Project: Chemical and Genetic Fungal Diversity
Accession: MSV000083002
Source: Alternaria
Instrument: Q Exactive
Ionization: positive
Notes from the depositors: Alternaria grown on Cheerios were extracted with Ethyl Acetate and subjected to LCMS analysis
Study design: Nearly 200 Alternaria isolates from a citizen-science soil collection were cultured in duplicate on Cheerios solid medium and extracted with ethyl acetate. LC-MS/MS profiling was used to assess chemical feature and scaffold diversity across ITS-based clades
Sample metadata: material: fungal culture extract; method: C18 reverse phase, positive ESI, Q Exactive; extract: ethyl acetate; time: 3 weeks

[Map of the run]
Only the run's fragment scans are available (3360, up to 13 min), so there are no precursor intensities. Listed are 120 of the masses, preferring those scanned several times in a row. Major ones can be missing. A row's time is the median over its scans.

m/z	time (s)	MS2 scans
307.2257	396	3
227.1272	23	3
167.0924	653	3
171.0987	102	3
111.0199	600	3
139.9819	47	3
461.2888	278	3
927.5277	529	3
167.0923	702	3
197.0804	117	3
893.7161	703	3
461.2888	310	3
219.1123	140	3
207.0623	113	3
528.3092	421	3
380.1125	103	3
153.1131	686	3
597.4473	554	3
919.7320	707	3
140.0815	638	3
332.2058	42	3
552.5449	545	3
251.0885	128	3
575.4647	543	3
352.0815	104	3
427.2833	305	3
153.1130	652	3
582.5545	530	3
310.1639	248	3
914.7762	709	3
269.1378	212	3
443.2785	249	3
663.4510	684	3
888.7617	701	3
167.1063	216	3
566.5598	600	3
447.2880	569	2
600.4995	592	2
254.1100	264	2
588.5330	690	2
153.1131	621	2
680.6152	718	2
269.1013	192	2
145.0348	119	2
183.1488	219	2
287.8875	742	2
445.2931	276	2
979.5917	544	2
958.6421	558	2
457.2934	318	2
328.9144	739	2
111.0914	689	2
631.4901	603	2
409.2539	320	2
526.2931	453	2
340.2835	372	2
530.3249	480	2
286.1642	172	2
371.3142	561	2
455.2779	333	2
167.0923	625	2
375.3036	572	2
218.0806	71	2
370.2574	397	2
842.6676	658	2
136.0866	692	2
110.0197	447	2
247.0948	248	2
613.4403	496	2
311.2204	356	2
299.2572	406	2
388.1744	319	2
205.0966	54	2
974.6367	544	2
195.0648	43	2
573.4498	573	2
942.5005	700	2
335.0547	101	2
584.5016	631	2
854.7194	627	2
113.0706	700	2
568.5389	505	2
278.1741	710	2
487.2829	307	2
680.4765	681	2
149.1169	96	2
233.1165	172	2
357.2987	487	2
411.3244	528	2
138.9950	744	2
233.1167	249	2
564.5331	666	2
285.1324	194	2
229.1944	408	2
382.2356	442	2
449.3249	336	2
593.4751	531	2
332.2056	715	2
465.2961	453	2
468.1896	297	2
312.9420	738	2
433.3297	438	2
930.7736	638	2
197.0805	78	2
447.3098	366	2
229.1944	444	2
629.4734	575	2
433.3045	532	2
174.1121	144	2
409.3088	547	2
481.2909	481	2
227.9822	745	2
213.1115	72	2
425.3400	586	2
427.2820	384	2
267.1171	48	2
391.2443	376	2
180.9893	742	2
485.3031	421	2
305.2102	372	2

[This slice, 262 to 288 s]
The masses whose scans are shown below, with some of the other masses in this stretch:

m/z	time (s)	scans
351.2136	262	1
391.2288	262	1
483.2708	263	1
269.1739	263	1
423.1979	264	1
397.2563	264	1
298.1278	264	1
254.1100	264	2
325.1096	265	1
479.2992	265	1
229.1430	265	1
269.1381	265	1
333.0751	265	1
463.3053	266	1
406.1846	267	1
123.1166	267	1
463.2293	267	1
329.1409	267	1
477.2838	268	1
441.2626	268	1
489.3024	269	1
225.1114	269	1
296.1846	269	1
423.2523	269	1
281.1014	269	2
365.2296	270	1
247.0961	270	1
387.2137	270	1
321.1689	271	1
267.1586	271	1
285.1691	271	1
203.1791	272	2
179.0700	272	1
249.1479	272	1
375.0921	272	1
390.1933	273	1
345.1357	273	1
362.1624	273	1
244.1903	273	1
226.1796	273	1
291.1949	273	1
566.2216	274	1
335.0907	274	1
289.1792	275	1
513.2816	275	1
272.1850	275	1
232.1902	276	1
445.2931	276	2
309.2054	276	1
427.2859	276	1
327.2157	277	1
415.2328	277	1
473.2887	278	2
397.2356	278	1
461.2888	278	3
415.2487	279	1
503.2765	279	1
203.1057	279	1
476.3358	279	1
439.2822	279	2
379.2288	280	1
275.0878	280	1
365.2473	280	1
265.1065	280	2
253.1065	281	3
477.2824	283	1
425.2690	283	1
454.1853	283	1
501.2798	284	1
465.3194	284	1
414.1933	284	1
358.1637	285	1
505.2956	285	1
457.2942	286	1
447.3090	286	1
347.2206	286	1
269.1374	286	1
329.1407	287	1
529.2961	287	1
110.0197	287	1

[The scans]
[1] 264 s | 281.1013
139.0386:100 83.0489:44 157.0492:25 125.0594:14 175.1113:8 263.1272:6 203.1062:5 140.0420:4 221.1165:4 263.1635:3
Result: Likely formula C14H16O6 ([M+H]+, ion C14H17O6+). (p = 0.84).
Assigned peaks:
  203.1062 C13H15O2+ (CH2O4 lost)
  175.1113 C12H15O+
  157.0492 C7H9O4+
  139.0386 C7H7O3+
  125.0594 C7H9O2+
  83.0489 C5H7O+

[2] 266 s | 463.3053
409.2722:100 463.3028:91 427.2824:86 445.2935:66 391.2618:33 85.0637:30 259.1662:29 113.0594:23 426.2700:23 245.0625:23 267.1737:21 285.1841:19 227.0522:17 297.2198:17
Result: Tentative composition C27H43O6+. A better scan would help confirm this. (p = 0.80).
Assigned peaks:
  463.3028 C27H43O6+ precursor
  445.2935 C27H41O5+ (H2O lost)
  427.2824 C27H39O4+ (2 H2O lost)
  409.2722 C27H37O3+ (3 H2O lost)
  391.2618 C27H35O2+
  297.2198 C21H29O+
  285.1841 C19H25O2+
  113.0594 C6H9O2+
  85.0637 C5H9O+

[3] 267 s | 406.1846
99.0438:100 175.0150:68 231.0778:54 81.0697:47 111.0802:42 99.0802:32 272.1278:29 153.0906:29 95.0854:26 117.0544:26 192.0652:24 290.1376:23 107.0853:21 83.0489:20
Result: Likely formula C21H27NO7 ([M+H]+, ion C21H28NO7+). (p = 0.84).
Assigned peaks:
  290.1376 C16H20NO4+
  272.1278 C16H18NO3+
  192.0652 C10H10NO3+
  153.0906 C9H13O2+
  117.0544 C5H9O3+
  111.0802 C7H11O+
  107.0853 C8H11+
  99.0802 C6H11O+
  99.0438 C5H7O2+
  95.0854 C7H11+
  83.0489 C5H7O+
  81.0697 C6H9+

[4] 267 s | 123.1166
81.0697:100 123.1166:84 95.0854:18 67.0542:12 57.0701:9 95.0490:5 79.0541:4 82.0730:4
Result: Ion formula C9H15+; adduct and structure open. (p = 1.00).
Assigned peaks:
  123.1166 C9H15+ precursor
  95.0854 C7H11+ (C2H4 lost)
  81.0697 C6H9+ (C3H6 lost)
  79.0541 C6H7+ (C3H8 lost)
  67.0542 C5H7+ (C4H8 lost)
  57.0701 C4H9+ (C5H6 lost)

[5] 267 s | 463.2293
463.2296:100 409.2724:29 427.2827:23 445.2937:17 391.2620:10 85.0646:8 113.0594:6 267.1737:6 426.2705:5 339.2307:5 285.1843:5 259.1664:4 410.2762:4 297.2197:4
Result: Ion formula C23H36NaO8+; adduct and structure open. A better scan would help confirm this.

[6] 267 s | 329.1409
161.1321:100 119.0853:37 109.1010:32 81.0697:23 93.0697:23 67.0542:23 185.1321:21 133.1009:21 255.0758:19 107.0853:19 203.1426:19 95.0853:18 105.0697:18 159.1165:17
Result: Ranked ion formulas (unconfirmed): C16H25O5S+ 0.75. Assuming C16H25O5S+: peaks explained: 203.1426 C14H19O+, 185.1321 C14H17+, 161.1321 C12H17+, 159.1165 C12H15+, 133.1009 C10H13+, 119.0853 C9H11+, 109.1010 C8H13+, 107.0853 C8H11+, 105.0697 C8H9+, 95.0853 C7H11+, 93.0697 C7H9+, 81.0697 C6H9+, 67.0542 C5H7+. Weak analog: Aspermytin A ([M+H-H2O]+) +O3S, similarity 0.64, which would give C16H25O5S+.

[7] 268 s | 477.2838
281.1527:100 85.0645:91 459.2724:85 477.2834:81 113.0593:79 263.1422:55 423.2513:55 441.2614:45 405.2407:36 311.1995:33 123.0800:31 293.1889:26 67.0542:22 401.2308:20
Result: Likely formula C27H40O7 ([M+H]+, ion C27H41O7+). (p = 0.78).
Assigned peaks:
  477.2834 C27H41O7+ precursor
  459.2724 C27H39O6+ (H2O lost)
  441.2614 C27H37O5+ (2 H2O lost)
  423.2513 C27H35O4+ (3 H2O lost)
  405.2407 C27H33O3+
  401.2308 C24H33O5+ (C3H8O2 lost)
  311.1995 C21H27O2+
  123.0800 C8H11O+
  113.0593 C6H9O2+
  85.0645 C5H9O+
  67.0542 C5H7+

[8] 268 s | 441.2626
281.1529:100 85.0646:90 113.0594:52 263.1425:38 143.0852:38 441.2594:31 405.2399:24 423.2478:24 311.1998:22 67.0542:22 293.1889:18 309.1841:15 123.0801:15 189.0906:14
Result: Comes out with scan 7, and together they fit one molecule, C27H40O7, as [M+H]+ there and [M+H-2H2O]+ here. The ion is then C27H37O5+.
Assigned peaks:
  441.2594 C27H37O5+ precursor
  405.2399 C27H33O3+ (2 H2O lost)
  311.1998 C21H27O2+
  309.1841 C21H25O2+
  293.1889 C21H25O+
  281.1529 C19H21O2+
  263.1425 C19H19O+
  189.0906 C12H13O2+
  143.0852 C11H11+
  123.0801 C8H11O+
  113.0594 C6H9O2+
  85.0646 C5H9O+
  67.0542 C5H7+

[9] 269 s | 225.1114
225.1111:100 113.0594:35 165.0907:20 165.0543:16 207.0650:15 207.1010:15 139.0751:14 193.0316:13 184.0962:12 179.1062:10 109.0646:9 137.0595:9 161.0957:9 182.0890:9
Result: Ion formula C12H17O4+; adduct and structure open. (p = 1.00).
Assigned peaks:
  225.1111 C12H17O4+ precursor
  207.1010 C12H15O3+ (H2O lost)
  179.1062 C11H15O2+ (CH2O2 lost)
  165.0907 C10H13O2+ (C2H4O2 lost)
  165.0543 C9H9O3+ (C3H8O lost)
  161.0957 C11H13O+ (CH2O2 + H2O lost)
  139.0751 C8H11O2+ (C4H6O2 lost)
  137.0595 C8H9O2+ (C4H8O2 lost)
  113.0594 C6H9O2+
  109.0646 C7H9O+

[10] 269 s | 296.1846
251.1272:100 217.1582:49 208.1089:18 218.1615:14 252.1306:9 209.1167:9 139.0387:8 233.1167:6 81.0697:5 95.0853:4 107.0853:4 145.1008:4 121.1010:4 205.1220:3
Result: Ion formula C16H26NO4+; adduct and structure open. (p = 0.97).
Assigned peaks:
  251.1272 C14H19O4+ (C2H7N lost)
  233.1167 C14H17O3+
  217.1582 C15H21O+ (CH5NO3 lost)
  209.1167 C12H17O3+ (C4H9NO lost)
  208.1089 C12H16O3+•
  139.0387 C7H7O3+
  95.0853 C7H11+
  81.0697 C6H9+

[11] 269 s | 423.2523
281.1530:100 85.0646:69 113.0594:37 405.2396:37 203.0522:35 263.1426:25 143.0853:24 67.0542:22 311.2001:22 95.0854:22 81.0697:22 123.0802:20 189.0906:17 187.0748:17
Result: Precursor ion composition C27H35O4+; no structure assigned.
Assigned peaks:
  311.2001 C21H27O2+
  281.1530 C19H21O2+
  263.1426 C19H19O+
  189.0906 C12H13O2+
  187.0748 C12H11O2+
  143.0853 C11H11+
  123.0802 C8H11O+
  113.0594 C6H9O2+
  95.0854 C7H11+
  85.0646 C5H9O+
  81.0697 C6H9+
  67.0542 C5H7+

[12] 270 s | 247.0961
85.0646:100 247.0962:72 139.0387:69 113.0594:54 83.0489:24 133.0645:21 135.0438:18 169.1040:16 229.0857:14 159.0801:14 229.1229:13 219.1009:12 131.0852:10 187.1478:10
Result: Ion formula C14H15O4+; adduct and structure open. (p = 0.99).
Assigned peaks:
  247.0962 C14H15O4+ precursor
  229.0857 C14H13O3+ (H2O lost)
  219.1009 C13H15O3+ (CO lost)
  159.0801 C11H11O+ (C3H4O3 lost)
  139.0387 C7H7O3+
  135.0438 C8H7O2+
  133.0645 C9H9O+
  131.0852 C10H11+
  113.0594 C6H9O2+
  85.0646 C5H9O+
  83.0489 C5H7O+

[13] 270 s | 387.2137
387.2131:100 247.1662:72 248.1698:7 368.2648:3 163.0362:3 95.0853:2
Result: Likely formula C21H32O5 ([M+Na]+, ion C21H32NaO5+). (p = 0.95).
Assigned peaks:
  387.2131 C21H32NaO5+ precursor
  247.1662 C14H24NaO2+
Structure candidates for C21H32O5 [M+Na]+, most likely first:
  Talarolutin B, CC1CC(=O)C2=C(O1)OC1(C)CCC3C(C)(C)C(O)CC(O)C3(C)C1C2: 21%
  Tricycloalternarene 6a, CC(CCC(O)C(C)(C)O)C1=CCC2(C)OC3=C(CC12)C(=O)CCC3O: 11%
  Tricycloalternarene E, CC(CO)CCCC(C)C1=CCC2(C)OC3=C(CC12O)C(=O)C(O)CC3: 11%
  Tricycloalternarene 6b, CC(CCC(O)C(C)(C)O)C1=CCC2(C)OC3=C(CC12)C(=O)C(O)CC3: 8%
  other: 49%

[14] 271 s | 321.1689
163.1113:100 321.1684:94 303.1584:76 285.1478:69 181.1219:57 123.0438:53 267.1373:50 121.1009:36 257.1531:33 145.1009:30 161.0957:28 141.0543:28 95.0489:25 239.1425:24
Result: Likely formula C18H24O5 ([M+H]+, ion C18H25O5+). (p = 0.97).
Assigned peaks:
  321.1684 C18H25O5+ precursor
  303.1584 C18H23O4+ (H2O lost)
  285.1478 C18H21O3+ (2 H2O lost)
  267.1373 C18H19O2+ (3 H2O lost)
  257.1531 C17H21O2+ (CH2O2 + H2O lost)
  239.1425 C17H19O+
  181.1219 C11H17O2+
  163.1113 C11H15O+
  161.0957 C11H13O+
  145.1009 C11H13+
  141.0543 C7H9O3+
  123.0438 C7H7O2+
  95.0489 C6H7O+
Structure candidates for C18H24O5 [M+H]+, most likely first:
  CC12CCC3C(CCC4(O)C(O)C(=O)C=CC34O)C1CCC2=O: 4%
  Tricycloalternarene L, CC(CCC(=O)O)C1=CCC2(C)OC3=C(CC12)C(=O)CCC3O: 3%
  Tricycloalternarene a, CC(CCC(=O)O)C1=CCC2(C)OC3=C(CC12)C(=O)C(O)CC3: 3%
  other: 90%

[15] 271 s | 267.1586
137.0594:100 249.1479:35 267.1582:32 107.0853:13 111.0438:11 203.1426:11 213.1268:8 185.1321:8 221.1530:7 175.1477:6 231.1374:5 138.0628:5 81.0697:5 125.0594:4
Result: Ion formula C15H23O4+; adduct and structure open. (p = 1.00).
Assigned peaks:
  267.1582 C15H23O4+ precursor
  249.1479 C15H21O3+ (H2O lost)
  231.1374 C15H19O2+ (2 H2O lost)
  221.1530 C14H21O2+ (CH2O2 lost)
  213.1268 C15H17O+ (3 H2O lost)
  203.1426 C14H19O+ (CH2O2 + H2O lost)
  185.1321 C14H17+
  175.1477 C13H19+ (C2H4O4 lost)
  137.0594 C8H9O2+
  125.0594 C7H9O2+
  111.0438 C6H7O2+
  107.0853 C8H11+
  81.0697 C6H9+

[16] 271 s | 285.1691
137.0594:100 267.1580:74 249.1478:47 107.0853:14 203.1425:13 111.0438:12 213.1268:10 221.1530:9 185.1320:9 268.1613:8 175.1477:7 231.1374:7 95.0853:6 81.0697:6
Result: Ion formula C15H25O5+; adduct and structure open. (p = 1.00).
Assigned peaks:
  267.1580 C15H23O4+ (H2O lost)
  249.1478 C15H21O3+ (2 H2O lost)
  231.1374 C15H19O2+ (3 H2O lost)
  221.1530 C14H21O2+ (CH2O2 + H2O lost)
  213.1268 C15H17O+
  203.1425 C14H19O+
  185.1320 C14H17+
  175.1477 C13H19+
  137.0594 C8H9O2+
  111.0438 C6H7O2+
  107.0853 C8H11+
  95.0853 C7H11+
  81.0697 C6H9+

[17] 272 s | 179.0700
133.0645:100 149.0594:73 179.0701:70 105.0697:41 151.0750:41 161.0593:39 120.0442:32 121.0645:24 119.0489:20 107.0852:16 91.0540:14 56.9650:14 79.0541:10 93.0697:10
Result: Likely formula C10H10O3 ([M+H]+, ion C10H11O3+). (p = 0.85).
Assigned peaks:
  179.0701 C10H11O3+ precursor
  161.0593 C10H9O2+ (H2O lost)
  151.0750 C9H11O2+ (CO lost)
  149.0594 C9H9O2+ (CH2O lost)
  133.0645 C9H9O+ (CH2O2 lost)
  121.0645 C8H9O+ (C2H2O2 lost)
  119.0489 C8H7O+ (C2H4O2 lost)
  107.0852 C8H11+ (C2O3 lost)
  105.0697 C8H9+ (C2H2O3 lost)
  93.0697 C7H9+ (C3H2O3 lost)
  91.0540 C7H7+ (C3H4O3 lost)
  79.0541 C6H7+

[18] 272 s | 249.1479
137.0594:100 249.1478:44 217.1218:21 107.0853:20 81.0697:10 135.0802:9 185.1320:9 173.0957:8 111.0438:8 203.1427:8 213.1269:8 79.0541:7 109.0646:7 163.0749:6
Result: Ion formula C15H21O3+; adduct and structure open. (p = 1.00).
Assigned peaks:
  249.1478 C15H21O3+ precursor
  217.1218 C14H17O2+ (CH4O lost)
  213.1269 C15H17O+ (2 H2O lost)
  203.1427 C14H19O+ (CH2O2 lost)
  185.1320 C14H17+ (CH2O2 + H2O lost)
  173.0957 C12H13O+ (C3H8O2 lost)
  163.0749 C10H11O2+ (C5H10O lost)
  137.0594 C8H9O2+
  135.0802 C9H11O+
  111.0438 C6H7O2+
  109.0646 C7H9O+
  107.0853 C8H11+
  81.0697 C6H9+
  79.0541 C6H7+

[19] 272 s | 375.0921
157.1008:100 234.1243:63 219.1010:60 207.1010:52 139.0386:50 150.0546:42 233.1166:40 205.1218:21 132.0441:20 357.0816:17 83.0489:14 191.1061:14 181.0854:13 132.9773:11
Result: Precursor loses H2O to 357.0816. Ranked ion formulas (unconfirmed): C15H19O11+ 0.66. The first would be C15H18O11 as [M+H]+. Assuming C15H19O11+: assigned ions: 357.0816 C15H17O10+, 219.1010 C13H15O3+, 207.1010 C12H15O3+, 191.1061 C12H15O2+, 181.0854 C10H13O3+, 157.1008 C12H13+, 139.0386 C7H7O3+, 132.9773 C3HO6+, 83.0489 C5H7O+.

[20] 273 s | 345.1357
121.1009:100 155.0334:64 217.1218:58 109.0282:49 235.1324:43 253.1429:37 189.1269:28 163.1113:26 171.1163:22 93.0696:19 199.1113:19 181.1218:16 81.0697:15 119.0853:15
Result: Tentative composition C16H25O6S+. This ion alone may not settle the call. (p = 0.76).
Assigned peaks:
  253.1429 C14H21O4+ (C2H4O2S lost)
  235.1324 C14H19O3+
  217.1218 C14H17O2+
  199.1113 C14H15O+
  189.1269 C13H17O+
  181.1218 C11H17O2+
  171.1163 C13H15+
  163.1113 C11H15O+
  155.0334 C7H7O4+
  119.0853 C9H11+
  109.0282 C6H5O2+
  93.0696 C7H9+
  81.0697 C6H9+

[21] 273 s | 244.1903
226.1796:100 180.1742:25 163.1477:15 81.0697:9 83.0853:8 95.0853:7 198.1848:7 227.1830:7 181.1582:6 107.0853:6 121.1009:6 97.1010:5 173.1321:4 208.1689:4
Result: Likely formula C13H25NO3 ([M+H]+, ion C13H26NO3+). (p = 0.99). Likely class: Fatty Acyls.
Assigned peaks:
  226.1796 C13H24NO2+ (H2O lost)
  208.1689 C13H22NO+ (2 H2O lost)
  198.1848 C12H24NO+ (CH2O2 lost)
  181.1582 C12H21O+ (CH5NO2 lost)
  180.1742 C12H22N+ (CH2O2 + H2O lost)
  173.1321 C13H17+
  163.1477 C12H19+
  107.0853 C8H11+
  97.1010 C7H13+
  95.0853 C7H11+
  83.0853 C6H11+
  81.0697 C6H9+
Structure candidates for C13H25NO3 [M+H]+, most likely first:
  13-amino-13-oxotridecanoic acid, NC(=O)CCCCCCCCCCCC(=O)O (in silico): 21%
  other: 79%

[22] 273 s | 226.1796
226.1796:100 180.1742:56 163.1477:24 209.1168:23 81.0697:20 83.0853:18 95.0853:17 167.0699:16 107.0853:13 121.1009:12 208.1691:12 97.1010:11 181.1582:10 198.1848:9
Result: Appears at about the same time as scan 21, and the two masses fit one molecule, C13H25NO3, as [M+H]+ there and [M+H-H2O]+ here. So this ion is probably C13H24NO2+.
Assigned peaks:
  226.1796 C13H24NO2+ precursor
  208.1691 C13H22NO+ (H2O lost)
  198.1848 C12H24NO+ (CO lost)
  181.1582 C12H21O+ (CH3NO lost)
  180.1742 C12H22N+ (CH2O2 lost)
  163.1477 C12H19+ (CH5NO2 lost)
  107.0853 C8H11+
  97.1010 C7H13+
  95.0853 C7H11+
  83.0853 C6H11+
  81.0697 C6H9+
Structure candidates, most likely first:
  13-amino-13-oxotridecanoic acid, NC(=O)CCCCCCCCCCCC(=O)O as [M+H-H2O]+ (in silico): 9%
  azacyclotetradecane-2,14-dione, O=C1CCCCCCCCCCCC(=O)N1 as [M+H]+: 3%
  12-(methylamino)-12-oxododecanoic acid, CNC(=O)CCCCCCCCCCC(=O)O as [M+H-H2O]+: 3%
  other: 85%

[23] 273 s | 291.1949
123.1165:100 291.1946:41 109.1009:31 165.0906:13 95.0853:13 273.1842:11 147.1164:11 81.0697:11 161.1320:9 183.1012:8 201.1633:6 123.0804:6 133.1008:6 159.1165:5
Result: Ion formula C18H27O3+; adduct and structure open. (p = 1.00).
Assigned peaks:
  291.1946 C18H27O3+ precursor
  273.1842 C18H25O2+ (H2O lost)
  201.1633 C15H21+ (C3H6O3 lost)
  183.1012 C10H15O3+
  165.0906 C10H13O2+
  161.1320 C12H17+
  159.1165 C12H15+
  147.1164 C11H15+
  133.1008 C10H13+
  123.1165 C9H15+
  123.0804 C8H11O+
  109.1009 C8H13+
  95.0853 C7H11+
  81.0697 C6H9+

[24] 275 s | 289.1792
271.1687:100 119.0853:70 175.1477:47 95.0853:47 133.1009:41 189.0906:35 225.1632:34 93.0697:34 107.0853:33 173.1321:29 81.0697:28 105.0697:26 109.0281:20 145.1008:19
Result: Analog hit: 12,15-dihydroxy-7-methyl-8-oxabicyclo[11.3.0]hexadeca-2,10-dien-9-one | CC1CCCC=CC2CC(O)CC2C(O)C=CC(=O)O1 | [M+H-H2O]+ | delta +26.0157 | +C2H2. That gives C18H25O3+. The formula is firmer than the structure.
Assigned peaks:
  271.1687 C18H23O2+ (H2O lost)
  225.1632 C17H21+ (CH2O2 + H2O lost)
  189.0906 C12H13O2+
  173.1321 C13H17+
  145.1008 C11H13+
  133.1009 C10H13+
  119.0853 C9H11+
  107.0853 C8H11+
  105.0697 C8H9+
  95.0853 C7H11+
  93.0697 C7H9+
  81.0697 C6H9+

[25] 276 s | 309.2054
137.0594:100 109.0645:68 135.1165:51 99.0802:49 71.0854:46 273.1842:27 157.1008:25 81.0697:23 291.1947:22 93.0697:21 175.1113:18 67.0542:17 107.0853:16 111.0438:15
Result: Ion formula C18H29O4+; adduct and structure open. (p = 1.00).
Assigned peaks:
  291.1947 C18H27O3+ (H2O lost)
  273.1842 C18H25O2+ (2 H2O lost)
  175.1113 C12H15O+
  157.1008 C12H13+
  137.0594 C8H9O2+
  135.1165 C10H15+
  111.0438 C6H7O2+
  109.0645 C7H9O+
  107.0853 C8H11+
  99.0802 C6H11O+
  93.0697 C7H9+
  81.0697 C6H9+
  71.0854 C5H11+
  67.0542 C5H7+

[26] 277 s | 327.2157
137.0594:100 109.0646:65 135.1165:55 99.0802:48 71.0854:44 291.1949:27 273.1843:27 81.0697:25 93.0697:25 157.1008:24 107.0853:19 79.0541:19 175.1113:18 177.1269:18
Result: Ion formula C18H31O5+; adduct and structure open. (p = 0.97).
Assigned peaks:
  291.1949 C18H27O3+ (2 H2O lost)
  273.1843 C18H25O2+ (3 H2O lost)
  177.1269 C12H17O+
  175.1113 C12H15O+
  157.1008 C12H13+
  137.0594 C8H9O2+
  135.1165 C10H15+
  109.0646 C7H9O+
  107.0853 C8H11+
  99.0802 C6H11O+
  93.0697 C7H9+
  81.0697 C6H9+
  79.0541 C6H7+
  71.0854 C5H11+

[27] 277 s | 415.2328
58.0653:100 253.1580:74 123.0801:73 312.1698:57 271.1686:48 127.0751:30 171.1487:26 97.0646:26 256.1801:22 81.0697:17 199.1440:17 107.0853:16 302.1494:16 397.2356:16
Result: [M+H]+ of C22H30N4O4: Tentoxin, CC(C)CC1NC(=O)C(C)N(C)C(=O)CNC(=O)C(=Cc2ccccc2)N(C)C1=O, or an isomer much like it. (p = 0.90).
Assigned peaks:
  312.1698 C18H22N3O2+
  302.1494 C16H20N3O3+
  271.1686 C18H23O2+
  256.1801 C16H22N3+
  253.1580 C18H21O+
  199.1440 C10H19N2O2+
  171.1487 C9H19N2O+
  127.0751 C7H11O2+
  123.0801 C8H11O+
  107.0853 C8H11+
  97.0646 C6H9O+
  81.0697 C6H9+
  58.0653 C3H8N+
Structure candidates for C22H30N4O4 [M+H]+, most likely first:
  Tentoxin, CC(C)CC1NC(=O)C(C)N(C)C(=O)CNC(=O)C(=Cc2ccccc2)N(C)C1=O: 26%
  other: 74%

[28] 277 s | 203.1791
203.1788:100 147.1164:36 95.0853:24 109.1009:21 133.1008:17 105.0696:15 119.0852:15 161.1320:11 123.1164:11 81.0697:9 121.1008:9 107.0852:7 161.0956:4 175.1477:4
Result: Ion formula C15H23+; adduct and structure open. (p = 1.00).
Assigned peaks:
  203.1788 C15H23+ precursor
  175.1477 C13H19+ (C2H4 lost)
  161.1320 C12H17+ (C3H6 lost)
  147.1164 C11H15+ (C4H8 lost)
  133.1008 C10H13+ (C5H10 lost)
  123.1164 C9H15+ (C6H8 lost)
  119.0852 C9H11+ (C6H12 lost)
  109.1009 C8H13+ (C7H10 lost)
  107.0852 C8H11+ (C7H12 lost)
  105.0696 C8H9+ (C7H14 lost)
  95.0853 C7H11+
  81.0697 C6H9+

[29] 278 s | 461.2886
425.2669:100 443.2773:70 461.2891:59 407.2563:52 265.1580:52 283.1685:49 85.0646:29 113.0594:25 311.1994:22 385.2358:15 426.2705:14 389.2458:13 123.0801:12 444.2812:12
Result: Ion formula C27H41O6+; adduct and structure open. (p = 1.00).
Assigned peaks:
  461.2891 C27H41O6+ precursor
  443.2773 C27H39O5+ (H2O lost)
  425.2669 C27H37O4+ (2 H2O lost)
  407.2563 C27H35O3+ (3 H2O lost)
  389.2458 C27H33O2+
  385.2358 C24H33O4+ (C3H8O2 lost)
  311.1994 C21H27O2+
  283.1685 C19H23O2+
  123.0801 C8H11O+
  113.0594 C6H9O2+
  85.0646 C5H9O+

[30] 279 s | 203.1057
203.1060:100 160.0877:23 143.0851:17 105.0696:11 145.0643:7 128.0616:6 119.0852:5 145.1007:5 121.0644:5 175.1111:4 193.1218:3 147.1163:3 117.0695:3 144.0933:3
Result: Ion formula C13H15O2+; adduct and structure open. (p = 0.98).
Assigned peaks:
  203.1060 C13H15O2+ precursor
  175.1111 C12H15O+ (CO lost)
  160.0877 C11H12O+•
  147.1163 C11H15+ (C2O2 lost)
  145.1007 C11H13+ (C2H2O2 lost)
  145.0643 C10H9O+ (C3H6O lost)
  144.0933 C11H12+•
  143.0851 C11H11+ (C2H4O2 lost)
  128.0616 C10H8+•
  121.0644 C8H9O+ (C5H6O lost)
  119.0852 C9H11+ (C4H4O2 lost)
  117.0695 C9H9+ (C4H6O2 lost)
  105.0696 C8H9+ (C5H6O2 lost)

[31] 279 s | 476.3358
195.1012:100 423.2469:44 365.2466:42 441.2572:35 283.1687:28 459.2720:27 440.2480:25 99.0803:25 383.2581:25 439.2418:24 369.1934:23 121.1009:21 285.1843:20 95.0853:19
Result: Tentative composition C28H46NO5+. (p = 0.77).
Assigned peaks:
  383.2581 C25H35O3+
  365.2466 C25H33O2+
  285.1843 C19H25O2+
  195.1012 C11H15O3+
  99.0803 C6H11O+
  95.0853 C7H11+

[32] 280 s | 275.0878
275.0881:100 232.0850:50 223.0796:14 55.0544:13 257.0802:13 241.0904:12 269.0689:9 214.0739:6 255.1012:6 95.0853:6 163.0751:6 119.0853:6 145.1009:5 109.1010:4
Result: Tentative composition C13H16NaO5+. This ion alone may not settle the call.

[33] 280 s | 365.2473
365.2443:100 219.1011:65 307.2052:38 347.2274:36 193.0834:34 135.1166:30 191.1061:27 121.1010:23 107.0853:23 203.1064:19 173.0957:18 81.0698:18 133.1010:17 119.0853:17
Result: Low-mass fragments fit 135.1166 C10H15+, 133.1010 C10H13+, 119.0853 C9H11+, 107.0853 C8H11+, 81.0698 C6H9+.

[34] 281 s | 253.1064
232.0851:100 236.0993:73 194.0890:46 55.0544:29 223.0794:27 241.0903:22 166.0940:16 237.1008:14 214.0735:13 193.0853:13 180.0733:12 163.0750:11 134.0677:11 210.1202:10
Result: Tentative composition C13H17O5+. Some main peaks are unassigned, so the spectrum may be mixed.

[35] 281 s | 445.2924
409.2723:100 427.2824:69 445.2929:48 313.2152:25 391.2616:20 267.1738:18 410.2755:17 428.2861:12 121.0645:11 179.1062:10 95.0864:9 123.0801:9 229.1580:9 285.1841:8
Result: Likely formula C27H40O5 ([M+H]+, ion C27H41O5+). (p = 0.90).
Assigned peaks:
  445.2929 C27H41O5+ precursor
  427.2824 C27H39O4+ (H2O lost)
  409.2723 C27H37O3+ (2 H2O lost)
  391.2616 C27H35O2+ (3 H2O lost)
  313.2152 C21H29O2+
  285.1841 C19H25O2+
  267.1738 C19H23O+
  229.1580 C16H21O+
  179.1062 C11H15O2+
  123.0801 C8H11O+
  121.0645 C8H9O+

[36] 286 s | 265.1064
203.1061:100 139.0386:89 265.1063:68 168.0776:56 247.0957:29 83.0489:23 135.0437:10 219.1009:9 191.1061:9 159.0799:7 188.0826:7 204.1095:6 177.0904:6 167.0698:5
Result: Ion formula C14H17O5+; adduct and structure open. (p = 1.00).
Assigned peaks:
  265.1063 C14H17O5+ precursor
  247.0957 C14H15O4+ (H2O lost)
  219.1009 C13H15O3+ (CH2O2 lost)
  203.1061 C13H15O2+ (CH2O3 lost)
  191.1061 C12H15O2+ (C2H2O3 lost)
  177.0904 C11H13O2+ (C3H4O3 lost)
  168.0776 C9H12O3+•
  167.0698 C9H11O3+ (C5H6O2 lost)
  159.0799 C11H11O+
  139.0386 C7H7O3+
  135.0437 C8H7O2+
  83.0489 C5H7O+

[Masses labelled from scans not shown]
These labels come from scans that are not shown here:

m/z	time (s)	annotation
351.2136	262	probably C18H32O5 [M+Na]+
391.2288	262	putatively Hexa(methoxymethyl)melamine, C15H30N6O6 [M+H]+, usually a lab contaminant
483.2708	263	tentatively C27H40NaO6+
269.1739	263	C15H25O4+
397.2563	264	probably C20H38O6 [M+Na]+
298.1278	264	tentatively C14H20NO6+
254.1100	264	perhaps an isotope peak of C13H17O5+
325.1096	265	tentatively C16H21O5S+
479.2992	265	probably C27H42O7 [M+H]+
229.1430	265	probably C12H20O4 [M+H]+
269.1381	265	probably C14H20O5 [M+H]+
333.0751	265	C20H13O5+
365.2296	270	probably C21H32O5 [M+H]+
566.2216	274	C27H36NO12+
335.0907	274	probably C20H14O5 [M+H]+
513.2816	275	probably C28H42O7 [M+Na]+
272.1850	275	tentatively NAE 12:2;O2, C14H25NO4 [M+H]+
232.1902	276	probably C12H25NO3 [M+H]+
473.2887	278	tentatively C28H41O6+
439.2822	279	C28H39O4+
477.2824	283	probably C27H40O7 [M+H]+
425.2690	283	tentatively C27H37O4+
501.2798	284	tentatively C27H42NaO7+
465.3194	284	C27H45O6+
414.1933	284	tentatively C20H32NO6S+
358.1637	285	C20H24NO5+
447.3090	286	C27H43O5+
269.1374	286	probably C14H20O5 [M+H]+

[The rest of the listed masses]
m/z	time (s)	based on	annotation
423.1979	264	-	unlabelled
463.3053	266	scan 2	tentatively C27H43O6+
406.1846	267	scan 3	probably C21H27NO7 [M+H]+
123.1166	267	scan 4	C9H15+
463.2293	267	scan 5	probably C23H36NaO8+
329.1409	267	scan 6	unlabelled
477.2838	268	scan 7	probably C27H40O7 [M+H]+
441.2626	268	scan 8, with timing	probably [M+H-2H2O]+ of the molecule that gives 477.2838 (C27H40O7)
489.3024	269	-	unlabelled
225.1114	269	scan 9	C12H17O4+
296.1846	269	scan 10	C16H26NO4+
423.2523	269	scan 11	C27H35O4+
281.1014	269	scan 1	probably C14H16O6 [M+H]+
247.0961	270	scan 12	C14H15O4+
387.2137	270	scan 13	probably C21H32O5 [M+Na]+
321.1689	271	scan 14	probably C18H24O5 [M+H]+
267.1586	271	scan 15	C15H23O4+
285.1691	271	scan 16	C15H25O5+
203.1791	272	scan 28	C15H23+
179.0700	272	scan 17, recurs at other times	probably C10H10O3 [M+H]+ (perhaps background, or a peak's tail)
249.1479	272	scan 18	C15H21O3+
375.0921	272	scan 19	unlabelled
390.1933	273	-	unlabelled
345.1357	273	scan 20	tentatively C16H25O6S+
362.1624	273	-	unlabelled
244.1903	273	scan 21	probably C13H25NO3 [M+H]+
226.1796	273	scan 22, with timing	probably [M+H-H2O]+ of the molecule that gives 244.1903 (C13H25NO3)
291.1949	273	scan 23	C18H27O3+
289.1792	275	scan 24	C18H25O3+
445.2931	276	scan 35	probably C27H40O5 [M+H]+
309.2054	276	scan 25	C18H29O4+
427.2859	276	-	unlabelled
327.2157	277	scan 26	C18H31O5+
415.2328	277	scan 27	Tentoxin or an isomer, C22H30N4O4 [M+H]+
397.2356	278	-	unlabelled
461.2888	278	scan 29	C27H41O6+
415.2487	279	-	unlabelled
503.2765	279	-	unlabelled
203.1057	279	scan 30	C13H15O2+
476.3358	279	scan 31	tentatively C28H46NO5+
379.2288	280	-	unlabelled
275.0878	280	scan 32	tentatively C13H16NaO5+
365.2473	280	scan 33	unlabelled
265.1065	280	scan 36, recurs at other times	C14H17O5+ (perhaps background, or a peak's tail)
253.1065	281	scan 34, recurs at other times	tentatively C13H17O5+ (the spectrum may be mixed) (perhaps background, or a peak's tail)
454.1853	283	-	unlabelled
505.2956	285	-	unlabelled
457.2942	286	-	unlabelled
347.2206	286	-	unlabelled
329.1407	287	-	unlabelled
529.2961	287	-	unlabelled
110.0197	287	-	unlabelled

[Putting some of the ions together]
- At 268 s, 2 masses probably come from one molecule, C27H40O7: 477.2838 [M+H]+ and 441.2626 [M+H-2H2O]+.
- At 273 s, 2 masses probably come from one molecule, C13H25NO3: 244.1903 [M+H]+ and 226.1796 [M+H-H2O]+.